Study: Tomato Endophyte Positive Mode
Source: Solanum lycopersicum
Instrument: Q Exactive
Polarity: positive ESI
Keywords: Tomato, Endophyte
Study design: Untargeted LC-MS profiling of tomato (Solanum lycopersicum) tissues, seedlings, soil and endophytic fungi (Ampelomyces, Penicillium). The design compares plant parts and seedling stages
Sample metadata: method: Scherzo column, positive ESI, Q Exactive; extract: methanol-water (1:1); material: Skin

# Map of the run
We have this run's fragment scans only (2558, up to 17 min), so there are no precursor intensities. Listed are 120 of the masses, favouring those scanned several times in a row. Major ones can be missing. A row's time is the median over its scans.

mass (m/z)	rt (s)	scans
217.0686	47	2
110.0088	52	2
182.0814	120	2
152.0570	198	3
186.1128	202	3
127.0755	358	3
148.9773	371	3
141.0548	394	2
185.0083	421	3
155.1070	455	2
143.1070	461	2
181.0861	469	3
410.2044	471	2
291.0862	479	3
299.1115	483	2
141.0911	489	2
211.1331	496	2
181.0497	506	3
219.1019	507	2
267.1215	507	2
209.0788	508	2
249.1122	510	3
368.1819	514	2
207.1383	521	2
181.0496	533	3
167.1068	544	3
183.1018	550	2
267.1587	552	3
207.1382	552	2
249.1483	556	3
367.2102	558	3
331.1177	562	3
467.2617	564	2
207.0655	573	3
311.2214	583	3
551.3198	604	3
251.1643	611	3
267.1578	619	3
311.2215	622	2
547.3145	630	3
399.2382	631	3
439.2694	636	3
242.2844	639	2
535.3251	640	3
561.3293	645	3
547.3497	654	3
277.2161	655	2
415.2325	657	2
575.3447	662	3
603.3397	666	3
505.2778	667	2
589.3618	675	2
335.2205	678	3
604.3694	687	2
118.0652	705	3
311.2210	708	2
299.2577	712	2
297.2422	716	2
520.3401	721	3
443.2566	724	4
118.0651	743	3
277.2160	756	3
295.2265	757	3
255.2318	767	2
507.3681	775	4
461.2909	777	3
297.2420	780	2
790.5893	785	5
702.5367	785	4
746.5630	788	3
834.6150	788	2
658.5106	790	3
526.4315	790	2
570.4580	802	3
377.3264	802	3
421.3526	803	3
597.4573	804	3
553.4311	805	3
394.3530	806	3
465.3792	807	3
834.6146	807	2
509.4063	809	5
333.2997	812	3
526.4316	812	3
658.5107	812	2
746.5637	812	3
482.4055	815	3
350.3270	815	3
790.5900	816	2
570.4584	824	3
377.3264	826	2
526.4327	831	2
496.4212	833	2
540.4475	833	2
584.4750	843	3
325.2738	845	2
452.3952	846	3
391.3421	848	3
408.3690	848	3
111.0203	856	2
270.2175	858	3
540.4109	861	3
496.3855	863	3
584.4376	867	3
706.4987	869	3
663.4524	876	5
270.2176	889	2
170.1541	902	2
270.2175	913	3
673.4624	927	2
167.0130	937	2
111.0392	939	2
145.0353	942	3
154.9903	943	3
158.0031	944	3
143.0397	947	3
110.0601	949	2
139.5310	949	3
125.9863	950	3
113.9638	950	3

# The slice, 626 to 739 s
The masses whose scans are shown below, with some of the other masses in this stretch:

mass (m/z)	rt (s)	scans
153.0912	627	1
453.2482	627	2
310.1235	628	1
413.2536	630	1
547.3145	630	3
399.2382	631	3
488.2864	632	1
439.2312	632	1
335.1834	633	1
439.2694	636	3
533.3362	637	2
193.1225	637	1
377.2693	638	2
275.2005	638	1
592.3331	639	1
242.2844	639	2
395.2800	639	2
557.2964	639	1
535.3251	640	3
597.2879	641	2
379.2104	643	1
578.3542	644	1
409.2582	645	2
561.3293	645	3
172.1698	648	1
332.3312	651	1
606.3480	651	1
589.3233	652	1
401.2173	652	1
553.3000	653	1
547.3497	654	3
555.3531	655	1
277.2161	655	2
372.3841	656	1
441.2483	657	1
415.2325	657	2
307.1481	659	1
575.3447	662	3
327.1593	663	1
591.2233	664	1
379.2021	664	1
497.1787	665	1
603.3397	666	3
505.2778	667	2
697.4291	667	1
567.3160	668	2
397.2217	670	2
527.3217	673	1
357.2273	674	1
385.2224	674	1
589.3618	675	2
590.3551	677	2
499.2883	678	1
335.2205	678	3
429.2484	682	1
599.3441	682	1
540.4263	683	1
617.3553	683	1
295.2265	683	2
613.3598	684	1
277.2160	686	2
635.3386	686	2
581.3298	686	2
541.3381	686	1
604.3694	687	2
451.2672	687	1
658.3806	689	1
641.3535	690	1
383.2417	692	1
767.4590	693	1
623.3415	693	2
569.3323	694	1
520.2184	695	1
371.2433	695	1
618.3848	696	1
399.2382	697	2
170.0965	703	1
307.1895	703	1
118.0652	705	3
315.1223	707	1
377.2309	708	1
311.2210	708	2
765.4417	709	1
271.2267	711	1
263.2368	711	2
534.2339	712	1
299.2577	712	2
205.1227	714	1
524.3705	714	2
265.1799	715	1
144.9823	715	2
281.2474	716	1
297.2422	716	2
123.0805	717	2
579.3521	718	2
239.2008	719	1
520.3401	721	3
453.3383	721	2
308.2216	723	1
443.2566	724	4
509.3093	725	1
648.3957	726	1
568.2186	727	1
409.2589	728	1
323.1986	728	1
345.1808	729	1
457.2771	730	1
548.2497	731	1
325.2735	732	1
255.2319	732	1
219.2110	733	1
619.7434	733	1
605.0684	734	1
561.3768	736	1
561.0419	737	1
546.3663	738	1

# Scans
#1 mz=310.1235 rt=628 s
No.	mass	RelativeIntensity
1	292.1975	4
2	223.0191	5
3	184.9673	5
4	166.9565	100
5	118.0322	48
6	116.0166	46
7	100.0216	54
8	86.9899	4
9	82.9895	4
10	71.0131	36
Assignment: Best ion formula, uncertain: C12H25NO4PS+. Confidence 0.67.
Ranked candidates for C12H24NO4PS [M+H]+: CCCCOP(=O)(OCCCC)SC=CC(=O)NC (in silico) 0.13; none of these 0.87
Peaks: m/z 82.9895 H4O3P+; m/z 86.9899 C3H3OS+; m/z 100.0216 C4H6NS+; m/z 116.0166 C4H6NOS+; m/z 118.0322 C4H8NOS+; m/z 166.9565 C3H4O4PS+; m/z 223.0191 C7H12O4PS+ (loss of C5H13N)

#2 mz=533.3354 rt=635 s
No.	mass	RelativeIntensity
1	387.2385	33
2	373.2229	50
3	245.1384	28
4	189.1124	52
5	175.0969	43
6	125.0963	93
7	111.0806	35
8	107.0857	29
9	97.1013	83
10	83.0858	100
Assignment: Best ion formula, uncertain: C27H49O10+.
Peaks: m/z 83.0858 C6H11+; m/z 97.1013 C7H13+; m/z 107.0857 C8H11+; m/z 111.0806 C7H11O+; m/z 125.0963 C8H13O+; m/z 175.0969 C8H15O4+; m/z 189.1124 C9H17O4+; m/z 245.1384 C12H21O5+; m/z 373.2229 C19H33O7+; m/z 387.2385 C20H35O7+

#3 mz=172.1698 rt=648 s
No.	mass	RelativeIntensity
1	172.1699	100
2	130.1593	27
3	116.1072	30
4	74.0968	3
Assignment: [M+H]+ of C10H21NO; best candidate, uncertain: N,N-Dibutylacetamide, CCCCN(CCCC)C(C)=O. Confidence 0.56. Likely class: Carboxylic acids and derivatives.
Ranked candidates for C10H21NO [M+H]+: N,N-Dibutylacetamide, CCCCN(CCCC)C(C)=O 0.56; N,N-bis(2-methylpropyl)acetamide, CC(=O)N(CC(C)C)CC(C)C 0.06; N-butyl-N-(2-methylpropyl)acetamide, CCCCN(CC(C)C)C(C)=O 0.03; none of these 0.35
Peaks: m/z 74.0968 C4H12N+ (loss of C6H10O); m/z 116.1072 C6H14NO+ (loss of C4H8); m/z 130.1593 C8H20N+ (loss of C2H2O); m/z 172.1699 C10H22NO+ precursor

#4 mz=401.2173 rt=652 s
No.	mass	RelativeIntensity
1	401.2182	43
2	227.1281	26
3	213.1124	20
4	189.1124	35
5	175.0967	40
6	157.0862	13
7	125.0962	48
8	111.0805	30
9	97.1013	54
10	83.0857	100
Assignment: Best ion formula, uncertain: C20H33O8+. Confidence 0.70.
Peaks: m/z 83.0857 C6H11+; m/z 97.1013 C7H13+; m/z 111.0805 C7H11O+; m/z 125.0962 C8H13O+; m/z 157.0862 C8H13O3+; m/z 175.0967 C8H15O4+; m/z 189.1124 C9H17O4+; m/z 213.1124 C11H17O4+; m/z 227.1281 C12H19O4+; m/z 401.2182 C20H33O8+ precursor

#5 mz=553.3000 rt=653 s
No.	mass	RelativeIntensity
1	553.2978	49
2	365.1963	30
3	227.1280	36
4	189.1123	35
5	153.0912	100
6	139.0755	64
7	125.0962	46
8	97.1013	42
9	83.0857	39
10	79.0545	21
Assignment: Best ion formula, uncertain: C29H45O10+. Another ion of the same compound would help confirm this. Confidence 0.74.
Peaks: m/z 79.0545 C6H7+; m/z 83.0857 C6H11+; m/z 97.1013 C7H13+; m/z 125.0962 C8H13O+; m/z 139.0755 C8H11O2+; m/z 153.0912 C9H13O2+; m/z 189.1123 C9H17O4+; m/z 227.1280 C12H19O4+; m/z 365.1963 C20H29O6+; m/z 553.2978 C29H45O10+ precursor

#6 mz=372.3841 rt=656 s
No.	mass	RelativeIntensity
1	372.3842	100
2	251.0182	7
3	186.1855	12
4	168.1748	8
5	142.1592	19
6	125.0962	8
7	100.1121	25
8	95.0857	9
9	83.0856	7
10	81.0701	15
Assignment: Formula candidates: C23H50NO2+ 0.54. Top candidate: [M+H]+ of C23H49NO2. If C23H50NO2+: assigned product ions: 186.1855 C11H24NO+, 168.1748 C11H22N+, 142.1592 C9H20N+, 125.0962 C8H13O+, 100.1121 C6H14N+, 95.0857 C7H11+, 83.0856 C6H11+, 81.0701 C6H9+.

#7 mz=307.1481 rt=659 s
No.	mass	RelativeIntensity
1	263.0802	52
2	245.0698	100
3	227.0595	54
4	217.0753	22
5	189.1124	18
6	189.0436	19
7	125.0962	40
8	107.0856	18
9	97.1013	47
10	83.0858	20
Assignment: Best ion formula, uncertain: C24H19+. Possibly formed in the source. Much of the strong signal is not assigned to this ion.

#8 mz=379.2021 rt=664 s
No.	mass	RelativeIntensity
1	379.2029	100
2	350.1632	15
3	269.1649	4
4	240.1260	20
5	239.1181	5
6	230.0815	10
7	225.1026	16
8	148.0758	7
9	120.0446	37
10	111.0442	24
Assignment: Formula candidates: C23H27N2O3+ 0.82. Top candidate: [M+H]+ of C23H26N2O3. If C23H27N2O3+: assigned product ions: 269.1649 C17H21N2O+, 239.1181 C15H15N2O+, 230.0815 C13H12NO3+, 225.1026 C14H13N2O+, 148.0758 C9H10NO+, 120.0446 C7H6NO+, 111.0442 C6H7O2+.

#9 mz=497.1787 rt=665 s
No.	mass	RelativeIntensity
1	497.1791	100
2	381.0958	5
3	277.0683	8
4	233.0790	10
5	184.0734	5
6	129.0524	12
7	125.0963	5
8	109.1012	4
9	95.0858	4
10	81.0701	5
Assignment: Low-mass fragments fit 125.0963 C8H13O+, 109.1012 C8H13+, 95.0858 C7H11+, 81.0701 C6H9+.

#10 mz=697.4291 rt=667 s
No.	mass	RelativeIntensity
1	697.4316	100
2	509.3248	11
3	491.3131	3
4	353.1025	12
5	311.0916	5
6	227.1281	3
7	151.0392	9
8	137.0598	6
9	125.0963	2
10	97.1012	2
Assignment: Low-mass fragments fit 125.0963 C8H13O+, 97.1012 C7H13+.

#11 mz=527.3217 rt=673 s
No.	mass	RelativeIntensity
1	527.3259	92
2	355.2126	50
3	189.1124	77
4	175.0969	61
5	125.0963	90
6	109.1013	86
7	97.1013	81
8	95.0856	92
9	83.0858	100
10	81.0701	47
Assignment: Formula candidates: C28H47O9+ 0.80. If C28H47O9+: fragments: 355.2126 C19H31O6+, 189.1124 C9H17O4+, 175.0969 C8H15O4+, 125.0963 C8H13O+, 109.1013 C8H13+, 97.1013 C7H13+, 95.0856 C7H11+, 83.0858 C6H11+, 81.0701 C6H9+.

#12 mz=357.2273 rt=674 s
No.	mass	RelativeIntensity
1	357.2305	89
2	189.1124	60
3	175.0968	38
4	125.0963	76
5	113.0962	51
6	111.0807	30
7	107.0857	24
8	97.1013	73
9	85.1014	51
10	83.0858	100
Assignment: Formula candidates: C19H33O6+ 0.88. Top candidate: [M+H]+ of C19H32O6. If C19H33O6+: assigned product ions: 189.1124 C9H17O4+, 175.0968 C8H15O4+, 125.0963 C8H13O+, 113.0962 C7H13O+, 111.0807 C7H11O+, 107.0857 C8H11+, 97.1013 C7H13+, 85.1014 C6H13+, 83.0858 C6H11+.

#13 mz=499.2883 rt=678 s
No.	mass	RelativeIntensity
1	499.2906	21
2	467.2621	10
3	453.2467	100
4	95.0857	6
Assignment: Mass differences fit CH4O to 467.2621, C2H6O to 453.2467. Low-mass fragments fit 95.0857 C7H11+.

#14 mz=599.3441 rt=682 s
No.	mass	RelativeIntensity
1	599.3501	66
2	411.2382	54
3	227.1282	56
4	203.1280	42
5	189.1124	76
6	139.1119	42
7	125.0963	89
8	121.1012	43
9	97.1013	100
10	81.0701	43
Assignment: Formula candidates: C31H51O11+ 0.69; C32H47N4O7+ 0.13. Top candidate: [M+H]+ of C31H50O11. If C31H51O11+: fragments: 411.2382 C22H35O7+, 227.1282 C12H19O4+, 203.1280 C10H19O4+, 189.1124 C9H17O4+, 139.1119 C9H15O+, 125.0963 C8H13O+, 121.1012 C9H13+, 97.1013 C7H13+, 81.0701 C6H9+.

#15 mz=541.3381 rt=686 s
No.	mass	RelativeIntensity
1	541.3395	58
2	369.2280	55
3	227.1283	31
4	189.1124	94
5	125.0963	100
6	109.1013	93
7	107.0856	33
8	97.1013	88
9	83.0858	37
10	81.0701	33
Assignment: Formula candidates: C29H49O9+ 0.76. If C29H49O9+: assigned ions: 369.2280 C20H33O6+, 227.1283 C12H19O4+, 189.1124 C9H17O4+, 125.0963 C8H13O+, 109.1013 C8H13+, 107.0856 C8H11+, 97.1013 C7H13+, 83.0858 C6H11+, 81.0701 C6H9+.

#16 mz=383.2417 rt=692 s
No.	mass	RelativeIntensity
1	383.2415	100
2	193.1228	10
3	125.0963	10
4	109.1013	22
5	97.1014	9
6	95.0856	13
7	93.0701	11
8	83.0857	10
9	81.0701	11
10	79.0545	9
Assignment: Best ion formula, uncertain: C21H35O6+. Confidence 0.73.
Peaks: m/z 79.0545 C6H7+; m/z 81.0701 C6H9+; m/z 83.0857 C6H11+; m/z 93.0701 C7H9+; m/z 95.0856 C7H11+; m/z 97.1014 C7H13+; m/z 109.1013 C8H13+; m/z 125.0963 C8H13O+; m/z 193.1228 C12H17O2+; m/z 383.2415 C21H35O6+ precursor

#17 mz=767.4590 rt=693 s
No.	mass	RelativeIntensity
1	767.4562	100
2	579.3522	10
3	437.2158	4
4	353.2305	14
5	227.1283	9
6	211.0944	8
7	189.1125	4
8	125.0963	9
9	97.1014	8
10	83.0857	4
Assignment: Low-mass fragments fit 125.0963 C8H13O+, 97.1014 C7H13+, 83.0857 C6H11+.

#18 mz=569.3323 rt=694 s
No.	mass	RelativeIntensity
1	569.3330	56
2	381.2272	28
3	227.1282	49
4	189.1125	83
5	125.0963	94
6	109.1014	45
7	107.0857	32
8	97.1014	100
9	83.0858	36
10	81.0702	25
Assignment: Formula candidates: C30H49O10+ 0.87. If C30H49O10+: peaks explained: 381.2272 C21H33O6+, 227.1282 C12H19O4+, 189.1125 C9H17O4+, 125.0963 C8H13O+, 109.1014 C8H13+, 107.0857 C8H11+, 97.1014 C7H13+, 83.0858 C6H11+, 81.0702 C6H9+.

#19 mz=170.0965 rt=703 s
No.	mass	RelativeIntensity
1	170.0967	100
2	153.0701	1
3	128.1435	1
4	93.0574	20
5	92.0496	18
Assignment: The ion is C12H12N+. Confidence 1.00. Likely class: Benzene and substituted derivatives.
Peaks: m/z 92.0496 C6H6N+ (loss of C6H6); m/z 93.0574 C6H7N+•; m/z 153.0701 C12H9+ (loss of NH3); m/z 170.0967 C12H12N+ precursor

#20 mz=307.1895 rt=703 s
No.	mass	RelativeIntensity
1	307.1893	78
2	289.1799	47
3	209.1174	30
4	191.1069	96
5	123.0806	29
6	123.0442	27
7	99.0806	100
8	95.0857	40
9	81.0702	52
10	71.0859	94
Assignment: The ion is C18H27O4+. Confidence 1.00.
Peaks: m/z 71.0859 C5H11+; m/z 81.0702 C6H9+; m/z 95.0857 C7H11+; m/z 99.0806 C6H11O+; m/z 123.0442 C7H7O2+; m/z 123.0806 C8H11O+; m/z 191.1069 C12H15O2+; m/z 209.1174 C12H17O3+ (loss of C6H10O); m/z 289.1799 C18H25O3+ (loss of H2O); m/z 307.1893 C18H27O4+ precursor

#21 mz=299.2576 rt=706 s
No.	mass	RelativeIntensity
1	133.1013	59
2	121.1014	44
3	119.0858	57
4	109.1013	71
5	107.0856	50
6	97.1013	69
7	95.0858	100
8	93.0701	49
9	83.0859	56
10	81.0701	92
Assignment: The ion is C18H35O3+. Confidence 1.00.
Peaks: m/z 81.0701 C6H9+; m/z 83.0859 C6H11+; m/z 93.0701 C7H9+; m/z 95.0858 C7H11+; m/z 97.1013 C7H13+; m/z 107.0856 C8H11+; m/z 109.1013 C8H13+; m/z 119.0858 C9H11+; m/z 121.1014 C9H13+; m/z 133.1013 C10H13+

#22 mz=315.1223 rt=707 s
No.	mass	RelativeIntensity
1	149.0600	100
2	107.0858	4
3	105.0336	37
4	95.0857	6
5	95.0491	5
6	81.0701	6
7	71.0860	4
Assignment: [M+H]+ of C18H18O5, probably Diethylene glycol dibenzoate, O=C(OCCOCCOC(=O)c1ccccc1)c1ccccc1. Confidence 0.84. Likely class: Benzene and substituted derivatives.
Ranked candidates for C18H18O5 [M+H]+: Diethylene glycol dibenzoate, O=C(OCCOCCOC(=O)c1ccccc1)c1ccccc1 0.84; none of these 0.16
Peaks: m/z 71.0860 C5H11+; m/z 81.0701 C6H9+; m/z 95.0491 C6H7O+; m/z 95.0857 C7H11+; m/z 105.0336 C7H5O+ benzoyl; m/z 107.0858 C8H11+; m/z 149.0600 C9H9O2+ (piece *CCOC(=O)c1ccccc1)

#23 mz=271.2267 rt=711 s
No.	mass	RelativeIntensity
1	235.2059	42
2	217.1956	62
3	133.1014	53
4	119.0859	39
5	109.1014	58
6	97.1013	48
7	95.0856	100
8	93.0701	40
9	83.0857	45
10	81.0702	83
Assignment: Level 3: related to the [M+H]+ ion of Nephrosteranic acid, CCCCCCCCCCCC1OC(=O)C(C)C1C(=O)O, with -CO (-27.9949 Da). Formula C16H30O3, [M+H]+. Treat the relationship as a lead only.
Peaks: m/z 81.0702 C6H9+; m/z 83.0857 C6H11+; m/z 93.0701 C7H9+; m/z 95.0856 C7H11+; m/z 97.1013 C7H13+; m/z 109.1014 C8H13+; m/z 119.0859 C9H11+; m/z 133.1014 C10H13+; m/z 217.1956 C16H25+ (loss of 3 H2O); m/z 235.2059 C16H27O+ (loss of 2 H2O)

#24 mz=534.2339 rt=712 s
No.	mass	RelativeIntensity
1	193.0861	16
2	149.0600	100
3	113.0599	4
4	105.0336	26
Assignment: Likely formula C27H32O10 ([M+NH4]+, ion C27H36NO10+). Confidence 0.96. Likely class: Benzene and substituted derivatives.
Ranked candidates for C27H32O10 [M+NH4]+: O=C(CCCC(=O)OCCOCCOC(=O)c1ccccc1)OCCOCCOC(=O)c1ccccc1 (in silico) 0.20; none of these 0.80
Peaks: m/z 105.0336 C7H5O+; m/z 113.0599 C6H9O2+; m/z 149.0600 C9H9O2+; m/z 193.0861 C11H13O3+

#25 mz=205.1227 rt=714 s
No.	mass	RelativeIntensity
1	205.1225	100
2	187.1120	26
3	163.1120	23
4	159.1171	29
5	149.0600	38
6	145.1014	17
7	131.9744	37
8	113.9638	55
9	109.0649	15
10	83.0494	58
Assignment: The ion is C13H17O2+. Confidence 0.99.
Peaks: m/z 83.0494 C5H7O+; m/z 109.0649 C7H9O+ (loss of C6H8O); m/z 145.1014 C11H13+ (loss of C2H4O2); m/z 149.0600 C9H9O2+ (loss of C4H8); m/z 159.1171 C12H15+ (loss of CH2O2); m/z 163.1120 C11H15O+ (loss of C2H2O); m/z 187.1120 C13H15O+ (loss of H2O); m/z 205.1225 C13H17O2+ precursor

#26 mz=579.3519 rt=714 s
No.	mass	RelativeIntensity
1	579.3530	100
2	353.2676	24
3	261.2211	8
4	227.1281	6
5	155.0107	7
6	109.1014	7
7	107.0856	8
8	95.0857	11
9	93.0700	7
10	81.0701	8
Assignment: Formula candidates: C32H51O9+ 0.78; C30H52NaO9+ 0.19. If C32H51O9+: peaks explained: 353.2676 C21H37O4+, 261.2211 C18H29O+, 227.1281 C12H19O4+, 109.1014 C8H13+, 107.0856 C8H11+, 95.0857 C7H11+, 93.0700 C7H9+, 81.0701 C6H9+.

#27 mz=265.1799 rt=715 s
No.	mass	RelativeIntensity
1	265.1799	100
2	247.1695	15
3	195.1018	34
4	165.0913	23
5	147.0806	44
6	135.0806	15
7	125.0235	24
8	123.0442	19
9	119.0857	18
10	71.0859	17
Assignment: The ion is C16H25O3+. Confidence 1.00.
Peaks: m/z 71.0859 C5H11+; m/z 119.0857 C9H11+; m/z 123.0442 C7H7O2+; m/z 125.0235 C6H5O3+; m/z 135.0806 C9H11O+; m/z 147.0806 C10H11O+; m/z 165.0913 C10H13O2+; m/z 195.1018 C11H15O3+ (loss of C5H10); m/z 247.1695 C16H23O2+ (loss of H2O); m/z 265.1799 C16H25O3+ precursor

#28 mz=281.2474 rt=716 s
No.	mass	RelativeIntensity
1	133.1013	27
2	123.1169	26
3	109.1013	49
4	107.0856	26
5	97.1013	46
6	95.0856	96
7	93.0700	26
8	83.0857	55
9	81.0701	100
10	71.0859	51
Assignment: The ion is C18H33O2+. Confidence 1.00. Likely class: Fatty Acyls.
Peaks: m/z 71.0859 C5H11+; m/z 81.0701 C6H9+; m/z 83.0857 C6H11+; m/z 93.0700 C7H9+; m/z 95.0856 C7H11+; m/z 97.1013 C7H13+; m/z 107.0856 C8H11+; m/z 109.1013 C8H13+; m/z 123.1169 C9H15+; m/z 133.1013 C10H13+

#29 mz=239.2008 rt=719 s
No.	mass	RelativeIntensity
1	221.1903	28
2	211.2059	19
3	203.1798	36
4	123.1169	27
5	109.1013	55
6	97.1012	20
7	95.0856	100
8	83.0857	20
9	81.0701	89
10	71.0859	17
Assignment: The ion is C15H27O2+. Confidence 1.00.
Peaks: m/z 71.0859 C5H11+; m/z 81.0701 C6H9+; m/z 83.0857 C6H11+; m/z 95.0856 C7H11+; m/z 97.1012 C7H13+; m/z 109.1013 C8H13+; m/z 123.1169 C9H15+; m/z 203.1798 C15H23+ (loss of 2 H2O); m/z 211.2059 C14H27O+ (loss of CO); m/z 221.1903 C15H25O+ (loss of H2O)

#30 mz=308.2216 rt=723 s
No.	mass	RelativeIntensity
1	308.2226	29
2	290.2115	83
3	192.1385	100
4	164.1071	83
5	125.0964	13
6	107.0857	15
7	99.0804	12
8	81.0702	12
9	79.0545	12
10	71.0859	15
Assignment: The ion is C18H30NO3+. Confidence 0.99.
Peaks: m/z 71.0859 C5H11+; m/z 79.0545 C6H7+; m/z 81.0702 C6H9+; m/z 99.0804 C6H11O+; m/z 107.0857 C8H11+; m/z 125.0964 C8H13O+; m/z 164.1071 C10H14NO+; m/z 192.1385 C12H18NO+; m/z 290.2115 C18H28NO2+ (loss of H2O); m/z 308.2226 C18H30NO3+ precursor

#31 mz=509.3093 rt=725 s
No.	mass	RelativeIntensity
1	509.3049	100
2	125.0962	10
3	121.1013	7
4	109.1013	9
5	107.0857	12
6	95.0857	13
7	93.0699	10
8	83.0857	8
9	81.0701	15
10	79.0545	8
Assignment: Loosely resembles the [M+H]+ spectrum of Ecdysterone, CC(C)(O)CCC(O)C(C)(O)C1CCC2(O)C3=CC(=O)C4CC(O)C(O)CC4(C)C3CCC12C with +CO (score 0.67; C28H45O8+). Formula candidates: C28H45O8+ 0.22. Low-mass fragments fit 121.1013 C9H13+, 109.1013 C8H13+, 107.0857 C8H11+, 95.0857 C7H11+, 93.0699 C7H9+, 83.0857 C6H11+, 81.0701 C6H9+, 79.0545 C6H7+.

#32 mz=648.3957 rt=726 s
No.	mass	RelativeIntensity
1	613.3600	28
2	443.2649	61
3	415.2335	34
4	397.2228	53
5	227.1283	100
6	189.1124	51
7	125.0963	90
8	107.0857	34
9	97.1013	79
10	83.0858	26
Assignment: Likely formula C32H54O12 ([M+NH4]+, ion C32H58NO12+). Confidence 0.92.
Peaks: m/z 83.0858 C6H11+; m/z 97.1013 C7H13+; m/z 107.0857 C8H11+; m/z 125.0963 C8H13O+; m/z 189.1124 C9H17O4+; m/z 227.1283 C12H19O4+; m/z 397.2228 C21H33O7+; m/z 415.2335 C21H35O8+; m/z 443.2649 C23H39O8+; m/z 613.3600 C32H53O11+ (loss of H2O + NH3)

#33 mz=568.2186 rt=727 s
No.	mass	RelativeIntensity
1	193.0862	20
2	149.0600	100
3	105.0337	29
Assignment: Likely formula C30H30O10 ([M+NH4]+, ion C30H34NO10+). Confidence 0.99.
Ranked candidates for C30H30O10 [M+NH4]+: O=C(OCCOCCOC(=O)c1ccccc1C(=O)OCCOCCOC(=O)c1ccccc1)c1ccccc1 (in silico) 0.19; none of these 0.81
Peaks: m/z 105.0337 C7H5O+; m/z 149.0600 C9H9O2+; m/z 193.0862 C11H13O3+

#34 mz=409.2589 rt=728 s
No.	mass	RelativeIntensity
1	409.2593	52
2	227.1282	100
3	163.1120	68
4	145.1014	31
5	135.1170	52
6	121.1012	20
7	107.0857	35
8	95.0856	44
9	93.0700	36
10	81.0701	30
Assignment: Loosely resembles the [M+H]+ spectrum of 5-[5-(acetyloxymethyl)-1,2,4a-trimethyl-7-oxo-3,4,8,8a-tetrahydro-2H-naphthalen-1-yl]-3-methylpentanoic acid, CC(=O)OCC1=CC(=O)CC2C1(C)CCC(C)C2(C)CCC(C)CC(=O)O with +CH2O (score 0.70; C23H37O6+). Formula candidates: C23H37O6+ 0.82. If C23H37O6+: assigned product ions: 227.1282 C12H19O4+, 163.1120 C11H15O+, 145.1014 C11H13+, 135.1170 C10H15+, 121.1012 C9H13+, 107.0857 C8H11+, 95.0856 C7H11+, 93.0700 C7H9+, 81.0701 C6H9+.

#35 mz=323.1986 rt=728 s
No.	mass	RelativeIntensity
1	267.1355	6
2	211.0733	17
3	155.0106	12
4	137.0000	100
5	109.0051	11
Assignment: [M+H]+ of C15H31O5P, probably butyl 3-dibutoxyphosphorylpropanoate, CCCCOC(=O)CCP(=O)(OCCCC)OCCCC. Confidence 0.73. Likely class: Organic phosphonic acids and derivatives.
Ranked candidates for C15H31O5P [M+H]+: butyl 3-dibutoxyphosphorylpropanoate, CCCCOC(=O)CCP(=O)(OCCCC)OCCCC 0.73; none of these 0.27
Peaks: m/z 109.0051 C2H6O3P+; m/z 137.0000 C3H6O4P+; m/z 155.0106 C3H8O5P+; m/z 211.0733 C7H16O5P+; m/z 267.1355 C11H24O5P+ (loss of C4H8)

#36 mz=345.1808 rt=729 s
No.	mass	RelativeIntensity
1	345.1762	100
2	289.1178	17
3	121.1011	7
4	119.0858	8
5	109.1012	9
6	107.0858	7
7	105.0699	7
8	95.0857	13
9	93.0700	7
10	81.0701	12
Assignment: Elutes with scan 35, and the two masses fit one molecule, C15H31O5P, as [M+H]+ there and [M+Na]+ here. From this scan alone: Formula candidates: C19H25N2O4+ 0.64. Top candidate: [M+H]+ of C19H24N2O4. If C19H25N2O4+: fragment formulas: 289.1178 C15H17N2O4+, 121.1011 C9H13+, 119.0858 C9H11+, 109.1012 C8H13+, 107.0858 C8H11+, 105.0699 C8H9+, 95.0857 C7H11+, 93.0700 C7H9+, 81.0701 C6H9+. Mass differences fit C4H8 to 289.1178.

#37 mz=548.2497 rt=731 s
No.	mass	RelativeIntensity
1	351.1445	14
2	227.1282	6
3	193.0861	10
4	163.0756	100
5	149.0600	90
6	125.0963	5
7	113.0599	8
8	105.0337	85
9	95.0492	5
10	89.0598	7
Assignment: Likely formula C28H34O10 ([M+NH4]+, ion C28H38NO10+). Confidence 0.95. Likely class: Benzene and substituted derivatives.
Peaks: m/z 89.0598 C4H9O2+; m/z 95.0492 C6H7O+; m/z 105.0337 C7H5O+; m/z 113.0599 C6H9O2+; m/z 125.0963 C8H13O+; m/z 149.0600 C9H9O2+; m/z 163.0756 C10H11O2+; m/z 193.0861 C11H13O3+; m/z 227.1282 C12H19O4+; m/z 351.1445 C18H23O7+

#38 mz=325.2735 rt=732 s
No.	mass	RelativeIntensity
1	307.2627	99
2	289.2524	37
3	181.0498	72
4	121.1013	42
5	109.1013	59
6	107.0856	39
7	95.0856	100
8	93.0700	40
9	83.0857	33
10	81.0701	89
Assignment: Level 3: related to FA 20:2, with +O (+15.9949 Da). Ion C20H37O3+, neutral C20H36O3. Suggests an extra oxygen (hydroxylated or oxidized form). The link is tentative.
Peaks: m/z 81.0701 C6H9+; m/z 83.0857 C6H11+; m/z 93.0700 C7H9+; m/z 95.0856 C7H11+; m/z 107.0856 C8H11+; m/z 109.1013 C8H13+; m/z 121.1013 C9H13+; m/z 289.2524 C20H33O+ (loss of 2 H2O); m/z 307.2627 C20H35O2+ (loss of H2O)

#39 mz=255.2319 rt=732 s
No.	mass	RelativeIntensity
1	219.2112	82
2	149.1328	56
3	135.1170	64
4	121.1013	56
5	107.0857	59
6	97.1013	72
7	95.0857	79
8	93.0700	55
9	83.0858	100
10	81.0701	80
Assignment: The ion is C16H31O2+. Confidence 1.00. Likely class: Fatty Acyls.
Peaks: m/z 81.0701 C6H9+; m/z 83.0858 C6H11+; m/z 93.0700 C7H9+; m/z 95.0857 C7H11+; m/z 97.1013 C7H13+; m/z 107.0857 C8H11+; m/z 121.1013 C9H13+; m/z 135.1170 C10H15+; m/z 219.2112 C16H27+ (loss of 2 H2O)

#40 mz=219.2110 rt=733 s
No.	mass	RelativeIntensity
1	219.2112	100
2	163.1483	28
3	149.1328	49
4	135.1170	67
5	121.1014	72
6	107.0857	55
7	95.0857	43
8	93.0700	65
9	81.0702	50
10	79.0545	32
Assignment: The ion is C16H27+. Confidence 1.00.
Peaks: m/z 79.0545 C6H7+; m/z 81.0702 C6H9+; m/z 93.0700 C7H9+; m/z 95.0857 C7H11+; m/z 107.0857 C8H11+; m/z 121.1014 C9H13+ (loss of C7H14); m/z 135.1170 C10H15+ (loss of C6H12); m/z 149.1328 C11H17+ (loss of C5H10); m/z 163.1483 C12H19+ (loss of C4H8); m/z 219.2112 C16H27+ precursor

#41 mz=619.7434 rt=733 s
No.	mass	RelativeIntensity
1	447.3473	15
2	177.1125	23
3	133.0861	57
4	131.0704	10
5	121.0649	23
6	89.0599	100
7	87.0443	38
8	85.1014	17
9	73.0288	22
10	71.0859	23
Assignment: Low-mass fragments fit 133.0861 C6H13O3+, 131.0704 C6H11O3+, 121.0649 C8H9O+, 89.0599 C4H9O2+, 87.0443 C4H7O2+, 85.1014 C6H13+, 73.0288 C3H5O2+, 71.0859 C5H11+.

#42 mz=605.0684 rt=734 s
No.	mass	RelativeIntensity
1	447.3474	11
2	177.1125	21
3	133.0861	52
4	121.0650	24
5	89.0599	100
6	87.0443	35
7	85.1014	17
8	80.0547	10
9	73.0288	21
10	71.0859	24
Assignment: Formula candidates: C27H22ClO14+ 0.09. Low-mass fragments fit 133.0861 C6H13O3+, 121.0650 C8H9O+, 89.0599 C4H9O2+, 87.0443 C4H7O2+, 85.1014 C6H13+, 73.0288 C3H5O2+, 71.0859 C5H11+.

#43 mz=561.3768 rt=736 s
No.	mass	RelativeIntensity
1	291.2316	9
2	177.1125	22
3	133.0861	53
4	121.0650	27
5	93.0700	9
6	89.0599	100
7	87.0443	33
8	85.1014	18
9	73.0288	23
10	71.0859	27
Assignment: Best ion formula, uncertain: C33H53O7+. Another ion of the same compound would help confirm this. Confidence 0.51.
Peaks: m/z 71.0859 C5H11+; m/z 73.0288 C3H5O2+; m/z 85.1014 C6H13+; m/z 87.0443 C4H7O2+; m/z 93.0700 C7H9+; m/z 121.0650 C8H9O+; m/z 291.2316 C19H31O2+

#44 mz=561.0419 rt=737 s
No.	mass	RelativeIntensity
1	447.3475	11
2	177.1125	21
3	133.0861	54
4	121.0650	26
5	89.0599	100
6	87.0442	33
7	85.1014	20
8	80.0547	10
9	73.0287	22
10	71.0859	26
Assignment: Low-mass fragments fit 133.0861 C6H13O3+, 121.0650 C8H9O+, 89.0599 C4H9O2+, 87.0442 C4H7O2+, 85.1014 C6H13+, 73.0287 C3H5O2+, 71.0859 C5H11+.

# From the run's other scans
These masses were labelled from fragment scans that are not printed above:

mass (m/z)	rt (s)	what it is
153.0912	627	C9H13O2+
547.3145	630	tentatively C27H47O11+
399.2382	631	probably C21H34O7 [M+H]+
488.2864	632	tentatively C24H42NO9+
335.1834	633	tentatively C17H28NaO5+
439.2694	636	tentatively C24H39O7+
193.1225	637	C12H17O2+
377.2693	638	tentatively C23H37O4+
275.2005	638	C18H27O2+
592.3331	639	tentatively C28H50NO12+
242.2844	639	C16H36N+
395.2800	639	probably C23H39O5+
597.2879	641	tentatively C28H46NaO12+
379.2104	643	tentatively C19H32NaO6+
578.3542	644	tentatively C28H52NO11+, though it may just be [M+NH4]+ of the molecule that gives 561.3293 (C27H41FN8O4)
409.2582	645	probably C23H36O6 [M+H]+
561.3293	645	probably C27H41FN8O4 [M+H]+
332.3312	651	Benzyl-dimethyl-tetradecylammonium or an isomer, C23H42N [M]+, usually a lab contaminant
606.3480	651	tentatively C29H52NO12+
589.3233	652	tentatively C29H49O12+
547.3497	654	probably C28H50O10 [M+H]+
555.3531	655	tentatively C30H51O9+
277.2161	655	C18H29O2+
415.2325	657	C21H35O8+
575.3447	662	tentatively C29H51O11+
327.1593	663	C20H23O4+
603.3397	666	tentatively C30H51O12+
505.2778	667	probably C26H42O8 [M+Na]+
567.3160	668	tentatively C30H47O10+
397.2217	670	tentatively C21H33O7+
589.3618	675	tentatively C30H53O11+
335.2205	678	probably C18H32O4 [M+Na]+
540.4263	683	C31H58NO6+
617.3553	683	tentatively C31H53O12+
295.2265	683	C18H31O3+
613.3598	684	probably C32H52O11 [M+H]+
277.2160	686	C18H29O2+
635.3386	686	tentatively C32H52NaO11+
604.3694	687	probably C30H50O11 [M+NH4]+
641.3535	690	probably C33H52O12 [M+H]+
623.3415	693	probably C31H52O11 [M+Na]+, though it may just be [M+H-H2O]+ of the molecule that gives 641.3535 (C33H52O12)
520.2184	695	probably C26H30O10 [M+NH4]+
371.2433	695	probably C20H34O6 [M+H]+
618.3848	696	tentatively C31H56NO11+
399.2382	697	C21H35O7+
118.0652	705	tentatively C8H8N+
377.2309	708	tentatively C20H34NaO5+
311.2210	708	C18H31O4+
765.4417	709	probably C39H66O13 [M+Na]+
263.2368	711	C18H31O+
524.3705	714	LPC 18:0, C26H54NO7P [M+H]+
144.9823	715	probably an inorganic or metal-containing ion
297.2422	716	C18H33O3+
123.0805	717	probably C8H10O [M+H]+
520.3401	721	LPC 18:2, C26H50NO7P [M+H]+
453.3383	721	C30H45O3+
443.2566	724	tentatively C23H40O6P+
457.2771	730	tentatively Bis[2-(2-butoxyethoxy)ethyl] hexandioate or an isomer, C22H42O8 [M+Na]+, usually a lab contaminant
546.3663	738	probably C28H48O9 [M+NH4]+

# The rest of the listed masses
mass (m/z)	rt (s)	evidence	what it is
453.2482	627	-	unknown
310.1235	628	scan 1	tentatively C12H25NO4PS+
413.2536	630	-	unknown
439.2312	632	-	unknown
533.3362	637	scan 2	tentatively C27H49O10+
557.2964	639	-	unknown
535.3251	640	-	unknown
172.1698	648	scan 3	tentatively N,N-Dibutylacetamide, C10H21NO [M+H]+, usually a lab contaminant
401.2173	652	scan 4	tentatively C20H33O8+
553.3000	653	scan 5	tentatively C29H45O10+
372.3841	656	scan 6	unknown
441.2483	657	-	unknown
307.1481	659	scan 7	tentatively C24H19+ (the spectrum may be mixed)
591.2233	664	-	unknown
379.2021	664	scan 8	unknown
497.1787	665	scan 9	unknown
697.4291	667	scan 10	unknown
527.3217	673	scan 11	unknown
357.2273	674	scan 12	unknown
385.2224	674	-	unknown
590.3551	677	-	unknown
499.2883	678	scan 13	unknown
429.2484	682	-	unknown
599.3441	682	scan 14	unknown
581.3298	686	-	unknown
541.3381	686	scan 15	unknown
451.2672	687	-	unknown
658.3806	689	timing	probably [M+NH4]+ of the molecule that gives 641.3535 (C33H52O12)
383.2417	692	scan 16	tentatively C21H35O6+
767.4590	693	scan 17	unknown
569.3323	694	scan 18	unknown
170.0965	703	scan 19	C12H12N+
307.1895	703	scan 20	C18H27O4+
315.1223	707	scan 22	likely Diethylene glycol dibenzoate, C18H18O5 [M+H]+, usually a lab contaminant
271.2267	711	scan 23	probably C16H30O3 [M+H]+
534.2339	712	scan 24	probably C27H32O10 [M+NH4]+
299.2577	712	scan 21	C18H35O3+
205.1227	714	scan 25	C13H17O2+
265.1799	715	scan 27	C16H25O3+
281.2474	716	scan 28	C18H33O2+
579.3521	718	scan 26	unknown
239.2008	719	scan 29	C15H27O2+
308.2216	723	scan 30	C18H30NO3+
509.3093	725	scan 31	unknown
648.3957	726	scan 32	probably C32H54O12 [M+NH4]+
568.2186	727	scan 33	probably C30H30O10 [M+NH4]+
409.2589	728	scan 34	unknown
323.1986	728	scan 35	likely butyl 3-dibutoxyphosphorylpropanoate, C15H31O5P [M+H]+, usually a lab contaminant
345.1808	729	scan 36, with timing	probably [M+Na]+ of the molecule that gives 323.1986 (likely butyl 3-dibutoxyphosphorylpropanoate), usually a lab contaminant
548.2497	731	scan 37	probably C28H34O10 [M+NH4]+
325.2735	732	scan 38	C20H37O3+
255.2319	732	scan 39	C16H31O2+
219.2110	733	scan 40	C16H27+
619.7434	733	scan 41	unknown
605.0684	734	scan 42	unknown
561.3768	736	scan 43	tentatively C33H53O7+
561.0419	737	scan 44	unknown

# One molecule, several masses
- At 690 s, 2 masses probably come from one molecule, C33H52O12: 641.3535 [M+H]+ and 658.3806 [M+NH4]+.
- At 728 s, 2 masses probably come from one molecule, likely butyl 3-dibutoxyphosphorylpropanoate (C15H31O5P), usually a lab contaminant: 323.1986 [M+H]+ and 345.1808 [M+Na]+.